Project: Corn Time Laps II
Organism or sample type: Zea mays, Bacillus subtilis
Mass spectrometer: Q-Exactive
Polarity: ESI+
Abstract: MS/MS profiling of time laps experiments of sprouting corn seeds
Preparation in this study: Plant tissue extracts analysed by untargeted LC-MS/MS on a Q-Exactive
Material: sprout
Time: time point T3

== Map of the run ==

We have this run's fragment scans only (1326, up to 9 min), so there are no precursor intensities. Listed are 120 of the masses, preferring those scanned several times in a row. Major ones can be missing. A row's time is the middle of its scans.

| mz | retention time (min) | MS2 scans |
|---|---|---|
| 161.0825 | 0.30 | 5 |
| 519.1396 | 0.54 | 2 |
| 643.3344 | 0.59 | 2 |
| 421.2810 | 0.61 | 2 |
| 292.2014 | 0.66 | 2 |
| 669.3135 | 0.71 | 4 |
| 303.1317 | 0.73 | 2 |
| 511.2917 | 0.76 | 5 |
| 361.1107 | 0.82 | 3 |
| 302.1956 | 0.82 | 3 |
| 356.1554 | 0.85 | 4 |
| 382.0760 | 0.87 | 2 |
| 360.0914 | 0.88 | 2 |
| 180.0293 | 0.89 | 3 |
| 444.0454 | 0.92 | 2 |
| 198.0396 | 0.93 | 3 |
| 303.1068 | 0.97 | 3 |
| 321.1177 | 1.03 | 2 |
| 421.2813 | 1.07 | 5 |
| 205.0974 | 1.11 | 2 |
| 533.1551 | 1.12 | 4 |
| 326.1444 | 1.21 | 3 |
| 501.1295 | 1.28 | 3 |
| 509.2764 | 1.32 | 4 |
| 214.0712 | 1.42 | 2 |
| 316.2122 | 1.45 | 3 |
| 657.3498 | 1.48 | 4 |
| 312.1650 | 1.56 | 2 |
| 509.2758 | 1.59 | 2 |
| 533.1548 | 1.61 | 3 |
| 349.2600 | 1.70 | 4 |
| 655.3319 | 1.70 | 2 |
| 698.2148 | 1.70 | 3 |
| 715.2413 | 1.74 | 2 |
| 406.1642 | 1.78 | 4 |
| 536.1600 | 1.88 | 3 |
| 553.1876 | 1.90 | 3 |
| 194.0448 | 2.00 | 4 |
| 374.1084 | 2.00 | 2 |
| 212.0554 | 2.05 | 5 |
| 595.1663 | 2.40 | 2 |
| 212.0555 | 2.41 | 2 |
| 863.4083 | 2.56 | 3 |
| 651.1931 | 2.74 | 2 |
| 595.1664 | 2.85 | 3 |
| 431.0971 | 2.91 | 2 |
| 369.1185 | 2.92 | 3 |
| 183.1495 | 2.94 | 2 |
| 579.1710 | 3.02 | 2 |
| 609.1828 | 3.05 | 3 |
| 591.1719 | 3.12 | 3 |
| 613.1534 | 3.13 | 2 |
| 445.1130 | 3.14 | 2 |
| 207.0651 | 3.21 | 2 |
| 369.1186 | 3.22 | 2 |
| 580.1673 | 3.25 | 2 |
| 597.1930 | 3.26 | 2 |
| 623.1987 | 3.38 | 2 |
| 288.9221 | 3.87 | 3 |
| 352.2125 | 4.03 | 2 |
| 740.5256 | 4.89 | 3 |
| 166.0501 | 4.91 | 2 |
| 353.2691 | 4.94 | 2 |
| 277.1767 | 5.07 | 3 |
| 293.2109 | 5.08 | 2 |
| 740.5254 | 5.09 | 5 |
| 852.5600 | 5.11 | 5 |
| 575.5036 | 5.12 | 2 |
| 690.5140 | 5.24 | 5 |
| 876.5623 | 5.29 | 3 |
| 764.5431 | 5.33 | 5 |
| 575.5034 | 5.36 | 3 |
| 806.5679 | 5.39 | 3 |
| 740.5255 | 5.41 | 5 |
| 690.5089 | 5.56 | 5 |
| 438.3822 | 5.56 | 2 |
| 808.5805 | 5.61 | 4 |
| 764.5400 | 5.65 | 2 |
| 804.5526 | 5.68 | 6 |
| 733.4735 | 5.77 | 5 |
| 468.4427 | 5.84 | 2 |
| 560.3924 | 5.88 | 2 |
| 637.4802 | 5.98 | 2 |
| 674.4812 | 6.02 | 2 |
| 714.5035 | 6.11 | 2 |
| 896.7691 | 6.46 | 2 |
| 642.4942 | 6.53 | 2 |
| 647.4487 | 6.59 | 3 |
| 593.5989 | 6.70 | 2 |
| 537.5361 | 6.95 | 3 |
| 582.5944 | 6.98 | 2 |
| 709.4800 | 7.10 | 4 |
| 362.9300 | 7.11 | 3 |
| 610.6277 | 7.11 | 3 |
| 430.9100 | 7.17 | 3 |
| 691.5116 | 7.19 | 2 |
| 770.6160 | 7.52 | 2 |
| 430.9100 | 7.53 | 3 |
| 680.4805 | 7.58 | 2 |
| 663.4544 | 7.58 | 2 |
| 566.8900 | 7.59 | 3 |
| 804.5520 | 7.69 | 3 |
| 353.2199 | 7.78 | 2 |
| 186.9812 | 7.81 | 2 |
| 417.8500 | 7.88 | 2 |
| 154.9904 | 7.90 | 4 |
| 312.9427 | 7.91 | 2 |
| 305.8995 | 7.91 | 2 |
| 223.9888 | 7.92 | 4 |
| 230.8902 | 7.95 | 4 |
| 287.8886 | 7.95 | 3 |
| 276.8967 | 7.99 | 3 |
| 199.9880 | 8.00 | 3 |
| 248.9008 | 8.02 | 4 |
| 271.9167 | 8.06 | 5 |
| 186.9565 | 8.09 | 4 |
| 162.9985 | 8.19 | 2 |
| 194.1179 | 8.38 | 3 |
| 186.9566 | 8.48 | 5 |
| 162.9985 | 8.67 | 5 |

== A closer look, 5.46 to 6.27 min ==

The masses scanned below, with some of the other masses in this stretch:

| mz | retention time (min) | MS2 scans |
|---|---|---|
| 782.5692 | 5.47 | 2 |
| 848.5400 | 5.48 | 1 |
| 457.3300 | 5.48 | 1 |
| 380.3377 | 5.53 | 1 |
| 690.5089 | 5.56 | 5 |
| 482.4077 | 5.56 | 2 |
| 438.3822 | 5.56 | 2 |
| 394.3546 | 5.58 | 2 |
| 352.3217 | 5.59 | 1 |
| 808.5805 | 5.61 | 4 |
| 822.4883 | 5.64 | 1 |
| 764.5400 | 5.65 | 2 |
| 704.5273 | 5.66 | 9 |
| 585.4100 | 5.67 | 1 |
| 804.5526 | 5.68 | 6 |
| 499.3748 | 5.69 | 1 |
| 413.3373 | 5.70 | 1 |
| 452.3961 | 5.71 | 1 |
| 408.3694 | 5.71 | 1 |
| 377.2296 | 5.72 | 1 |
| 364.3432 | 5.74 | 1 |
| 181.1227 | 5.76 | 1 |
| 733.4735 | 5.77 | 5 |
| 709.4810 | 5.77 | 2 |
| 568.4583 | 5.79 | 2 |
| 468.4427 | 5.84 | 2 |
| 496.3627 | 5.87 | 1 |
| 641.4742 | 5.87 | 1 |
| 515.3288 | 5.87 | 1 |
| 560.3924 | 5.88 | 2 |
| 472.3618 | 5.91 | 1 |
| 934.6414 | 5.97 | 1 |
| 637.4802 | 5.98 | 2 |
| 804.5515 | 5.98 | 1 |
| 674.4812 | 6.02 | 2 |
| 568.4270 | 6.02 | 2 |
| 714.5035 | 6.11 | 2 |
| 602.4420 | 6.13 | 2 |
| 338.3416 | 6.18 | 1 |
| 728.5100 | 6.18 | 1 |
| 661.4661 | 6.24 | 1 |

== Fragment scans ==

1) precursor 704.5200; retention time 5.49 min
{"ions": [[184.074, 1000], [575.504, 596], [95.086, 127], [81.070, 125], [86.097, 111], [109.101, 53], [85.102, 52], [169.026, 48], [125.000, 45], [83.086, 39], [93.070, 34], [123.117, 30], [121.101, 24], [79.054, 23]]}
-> Level 3: PC 30:1 | C38H74NO8P | [M+H]+.
Annotated peaks: 81.070 = C6H9+; 85.102 = C6H13+; 86.097 = C5H12N+; 95.086 = C7H11+; 109.101 = C8H13+; 125.000 = C2H6O4P+; 169.026 = C4H10O5P+; 184.074 = C5H15NO4P+; 575.504 = C37H67O4+

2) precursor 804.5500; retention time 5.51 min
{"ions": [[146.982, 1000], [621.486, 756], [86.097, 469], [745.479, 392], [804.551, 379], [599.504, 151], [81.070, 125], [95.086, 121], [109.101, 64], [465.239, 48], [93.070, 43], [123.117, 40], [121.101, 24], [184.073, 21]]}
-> Tentatively the lipid PC 36:4 (C44H80NO8P, [M+Na]+). (p = 0.59).
Annotated peaks: 81.070 = C6H9+; 86.097 = C5H12N+; 93.070 = C7H9+; 95.086 = C7H11+; 109.101 = C8H13+; 146.982 = C2H5NaO4P+; 599.504 = C39H67O4+; 745.479 = C41H71NaO8P+ (loss of C3H9N); 804.551 = precursor

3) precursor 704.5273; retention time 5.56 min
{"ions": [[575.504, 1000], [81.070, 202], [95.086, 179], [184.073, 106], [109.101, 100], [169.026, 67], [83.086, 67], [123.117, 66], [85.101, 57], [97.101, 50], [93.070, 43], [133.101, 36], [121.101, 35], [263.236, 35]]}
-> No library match. Candidate ion formulas, none certain: C45H70NO5+, score 0.16. Fragments with one fitting formula: 123.117 C9H15+, 109.101 C8H13+, 97.101 C7H13+, 95.086 C7H11+, 85.101 C6H13+, 83.086 C6H11+, 81.070 C6H9+.

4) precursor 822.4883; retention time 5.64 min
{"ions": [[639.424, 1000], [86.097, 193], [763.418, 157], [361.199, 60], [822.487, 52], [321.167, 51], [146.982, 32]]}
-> Tentatively the lipid PC 34:5;O3 (C42H74NO11P, [M+Na]+). (p = 0.65).
Annotated peaks: 86.097 = C5H12N+; 321.167 = C16H26NaO5+; 763.418 = C39H65NaO11P+ (loss of C3H9N); 822.487 = precursor

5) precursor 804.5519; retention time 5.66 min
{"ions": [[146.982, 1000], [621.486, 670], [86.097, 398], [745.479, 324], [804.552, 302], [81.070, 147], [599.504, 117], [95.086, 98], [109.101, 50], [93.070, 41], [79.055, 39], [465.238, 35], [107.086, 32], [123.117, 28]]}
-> Tentatively the lipid PC 36:4 (C44H80NO8P, [M+Na]+). (p = 0.59).
Annotated peaks: 81.070 = C6H9+; 86.097 = C5H12N+; 93.070 = C7H9+; 95.086 = C7H11+; 109.101 = C8H13+; 146.982 = C2H5NaO4P+; 599.504 = C39H67O4+; 745.479 = C41H71NaO8P+ (loss of C3H9N); 804.552 = precursor

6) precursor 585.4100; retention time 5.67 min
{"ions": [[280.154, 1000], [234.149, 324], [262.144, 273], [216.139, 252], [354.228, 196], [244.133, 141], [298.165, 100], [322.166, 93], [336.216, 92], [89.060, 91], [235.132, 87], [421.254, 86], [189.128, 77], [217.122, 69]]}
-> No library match. Candidate ion formulas, none certain: C31H57N2O8+, score 0.19. Fragments with one fitting formula: 89.060 C4H9O2+.

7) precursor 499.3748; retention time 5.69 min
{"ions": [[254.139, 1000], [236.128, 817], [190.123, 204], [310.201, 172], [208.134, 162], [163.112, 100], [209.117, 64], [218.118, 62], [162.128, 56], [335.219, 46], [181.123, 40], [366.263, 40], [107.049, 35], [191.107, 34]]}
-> Ion formula probably C27H51N2O6+. (p = 0.61).
Annotated peaks: 162.128 = C11H16N+; 163.112 = C11H15O+; 181.123 = C11H17O2+; 190.123 = C12H16NO+; 208.134 = C12H18NO2+; 209.117 = C12H17O3+; 218.118 = C13H16NO2+; 236.128 = C13H18NO3+; 254.139 = C13H20NO4+; 310.201 = C17H28NO4+; 335.219 = C15H31N2O6+; 366.263 = C21H36NO4+

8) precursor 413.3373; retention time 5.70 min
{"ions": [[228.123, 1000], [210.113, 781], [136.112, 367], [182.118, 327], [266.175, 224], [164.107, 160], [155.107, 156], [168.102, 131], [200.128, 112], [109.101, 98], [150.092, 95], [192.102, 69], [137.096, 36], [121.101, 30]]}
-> Ion formula probably C23H45N2O4+. (p = 0.78).
Annotated peaks: 109.101 = C8H13+; 136.112 = C9H14N+; 150.092 = C9H12NO+; 155.107 = C9H15O2+; 164.107 = C10H14NO+; 168.102 = C9H14NO2+; 182.118 = C10H16NO2+; 192.102 = C11H14NO2+; 200.128 = C10H18NO3+; 210.113 = C11H16NO3+; 228.123 = C11H18NO4+

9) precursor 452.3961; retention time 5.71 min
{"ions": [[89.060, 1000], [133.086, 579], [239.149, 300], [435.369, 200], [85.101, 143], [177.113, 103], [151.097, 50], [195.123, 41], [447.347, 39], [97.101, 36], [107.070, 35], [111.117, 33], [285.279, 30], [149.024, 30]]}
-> [M+NH4]+ of C24H50O6; probably CCCCCCCCCCCCCCOCCOCCOCCOCCOCCO or a near isomer. (p = 0.73).
Annotated peaks: 85.101 = C6H13+; 151.097 = C6H15O4+; 195.123 = C8H19O5+; 239.149 = C10H23O6+; 435.369 = C24H51O6+ (loss of NH3)

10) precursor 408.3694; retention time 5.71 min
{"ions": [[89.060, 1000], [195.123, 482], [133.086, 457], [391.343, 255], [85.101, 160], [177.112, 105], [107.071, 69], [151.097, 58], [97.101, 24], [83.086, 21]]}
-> Tentatively 2-[2-[2-(2-tetradecoxyethoxy)ethoxy]ethoxy]ethanol, CCCCCCCCCCCCCCOCCOCCOCCOCCO or a related isomer (C22H46O5, [M+NH4]+). (p = 0.69).
Annotated peaks: 85.101 = C6H13+; 107.071 = C4H11O3+; 151.097 = C6H15O4+; 195.123 = C8H19O5+; 391.343 = C22H47O5+ (loss of NH3)

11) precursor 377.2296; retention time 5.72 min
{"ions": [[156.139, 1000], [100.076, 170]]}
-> Ion formula probably C20H34NaO5+. This ion alone may not settle the call. Some main peaks are unassigned, so the spectrum may be mixed.

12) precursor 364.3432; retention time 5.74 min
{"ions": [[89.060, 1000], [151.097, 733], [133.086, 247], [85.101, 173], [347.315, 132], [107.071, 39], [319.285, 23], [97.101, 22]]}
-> Tentatively 2-[2-(2-tetradecoxyethoxy)ethoxy]ethanol, CCCCCCCCCCCCCCOCCOCCOCCO or a related isomer (C20H42O4, [M+NH4]+). (p = 0.61).
Annotated peaks: 85.101 = C6H13+; 151.097 = C6H15O4+; 347.315 = C20H43O4+ (loss of NH3)

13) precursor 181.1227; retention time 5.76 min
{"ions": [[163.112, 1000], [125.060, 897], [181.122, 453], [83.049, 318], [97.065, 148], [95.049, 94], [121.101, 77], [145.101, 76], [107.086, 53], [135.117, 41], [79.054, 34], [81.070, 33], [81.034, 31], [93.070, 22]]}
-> Composition C11H17O2+; not identified further. (p = 1.00).
Annotated peaks: 83.049 = C5H7O+ (loss of C6H10O); 95.049 = C6H7O+ (loss of C5H10O); 97.065 = C6H9O+ (loss of C5H8O); 107.086 = C8H11+ (loss of C3H6O2); 121.101 = C9H13+ (loss of C2H4O2); 125.060 = C7H9O2+ (loss of C4H8); 135.117 = C10H15+ (loss of CH2O2); 145.101 = C11H13+ (loss of 2 H2O); 163.112 = C11H15O+ (loss of H2O); 181.122 = precursor

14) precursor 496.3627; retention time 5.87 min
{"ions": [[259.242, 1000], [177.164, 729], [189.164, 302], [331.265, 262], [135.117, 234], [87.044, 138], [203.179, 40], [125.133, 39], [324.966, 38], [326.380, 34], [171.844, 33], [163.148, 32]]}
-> C28H50NO6+; most likely C28H46O6 as [M+NH4]+. No structure assigned. (p = 0.98).
Annotated peaks: 87.044 = C4H7O2+; 135.117 = C10H15+; 177.164 = C13H21+; 189.164 = C14H21+; 203.179 = C15H23+; 259.242 = C19H31+

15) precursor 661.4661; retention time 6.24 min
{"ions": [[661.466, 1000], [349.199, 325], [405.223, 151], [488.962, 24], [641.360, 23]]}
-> Composition C37H66NaO8+; not identified further. (p = 0.93).
Annotated peaks: 349.199 = C18H30NaO5+; 661.466 = precursor
Ranked candidates for C37H66O8 [M+Na]+: CCCCCC(O)C=CC1C(O)CC(O)C1CC=CCC(=O)OC(CO)COC(=O)CCCCCCCCCCCCC(C)C 6%; CCCCCCCCCCCCCCCC(=O)OCC(CO)OC(=O)CC=CCC1C(O)CC(O)C1C=CC(O)CCCCC 4%; something else 90%

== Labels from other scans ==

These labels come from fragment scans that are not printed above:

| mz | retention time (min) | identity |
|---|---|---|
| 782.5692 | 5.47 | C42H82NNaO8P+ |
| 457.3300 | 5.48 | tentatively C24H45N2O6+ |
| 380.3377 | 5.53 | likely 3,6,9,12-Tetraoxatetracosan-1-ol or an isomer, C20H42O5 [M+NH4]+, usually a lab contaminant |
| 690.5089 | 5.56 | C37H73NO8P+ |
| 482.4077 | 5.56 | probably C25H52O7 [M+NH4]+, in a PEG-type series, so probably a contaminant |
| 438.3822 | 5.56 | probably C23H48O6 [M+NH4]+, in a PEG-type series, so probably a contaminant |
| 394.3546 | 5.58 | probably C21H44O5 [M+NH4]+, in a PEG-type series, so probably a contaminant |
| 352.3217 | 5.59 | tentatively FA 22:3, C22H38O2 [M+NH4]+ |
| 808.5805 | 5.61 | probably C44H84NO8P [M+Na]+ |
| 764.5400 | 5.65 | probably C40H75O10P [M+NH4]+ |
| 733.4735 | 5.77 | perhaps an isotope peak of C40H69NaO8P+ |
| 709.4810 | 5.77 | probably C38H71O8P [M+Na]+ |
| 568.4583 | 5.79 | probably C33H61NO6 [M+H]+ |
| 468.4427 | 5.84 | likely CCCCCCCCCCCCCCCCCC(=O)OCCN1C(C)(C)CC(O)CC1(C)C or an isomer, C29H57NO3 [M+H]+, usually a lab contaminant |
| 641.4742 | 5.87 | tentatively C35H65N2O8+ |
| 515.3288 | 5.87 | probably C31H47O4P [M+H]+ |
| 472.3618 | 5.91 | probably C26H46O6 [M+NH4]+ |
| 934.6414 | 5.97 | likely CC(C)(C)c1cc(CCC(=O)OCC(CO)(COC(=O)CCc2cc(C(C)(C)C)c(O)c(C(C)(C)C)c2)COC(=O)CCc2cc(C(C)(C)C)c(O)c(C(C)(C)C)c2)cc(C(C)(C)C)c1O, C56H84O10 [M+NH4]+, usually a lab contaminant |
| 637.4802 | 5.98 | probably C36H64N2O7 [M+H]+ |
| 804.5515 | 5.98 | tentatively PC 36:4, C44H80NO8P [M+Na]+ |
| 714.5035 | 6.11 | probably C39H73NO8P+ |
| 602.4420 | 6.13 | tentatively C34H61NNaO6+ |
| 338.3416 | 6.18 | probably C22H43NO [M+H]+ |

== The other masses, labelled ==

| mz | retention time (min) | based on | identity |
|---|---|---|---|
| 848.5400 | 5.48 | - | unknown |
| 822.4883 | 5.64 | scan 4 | tentatively PC 34:5;O3, C42H74NO11P [M+Na]+ |
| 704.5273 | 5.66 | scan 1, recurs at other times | PC 30:1, C38H74NO8P [M+H]+ (perhaps background, or a peak's tail) |
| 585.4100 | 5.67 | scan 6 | unknown |
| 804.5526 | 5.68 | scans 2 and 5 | tentatively PC 36:4, C44H80NO8P [M+Na]+ |
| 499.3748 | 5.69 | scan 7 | tentatively C27H51N2O6+ |
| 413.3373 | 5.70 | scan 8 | tentatively C23H45N2O4+ |
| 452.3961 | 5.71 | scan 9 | likely CCCCCCCCCCCCCCOCCOCCOCCOCCOCCO or an isomer, C24H50O6 [M+NH4]+, usually a lab contaminant |
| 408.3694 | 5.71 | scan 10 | tentatively 2-[2-[2-(2-tetradecoxyethoxy)ethoxy]ethoxy]ethanol or an isomer, C22H46O5 [M+NH4]+, usually a lab contaminant |
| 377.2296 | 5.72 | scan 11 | tentatively C20H34NaO5+ (the spectrum may be mixed) |
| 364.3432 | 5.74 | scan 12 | tentatively 2-[2-(2-tetradecoxyethoxy)ethoxy]ethanol or an isomer, C20H42O4 [M+NH4]+, usually a lab contaminant |
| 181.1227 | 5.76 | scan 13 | C11H17O2+ |
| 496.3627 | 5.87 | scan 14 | probably C28H46O6 [M+NH4]+ |
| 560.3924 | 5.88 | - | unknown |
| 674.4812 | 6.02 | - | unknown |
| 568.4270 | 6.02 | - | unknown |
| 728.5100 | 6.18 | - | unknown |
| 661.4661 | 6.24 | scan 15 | C37H66NaO8+ |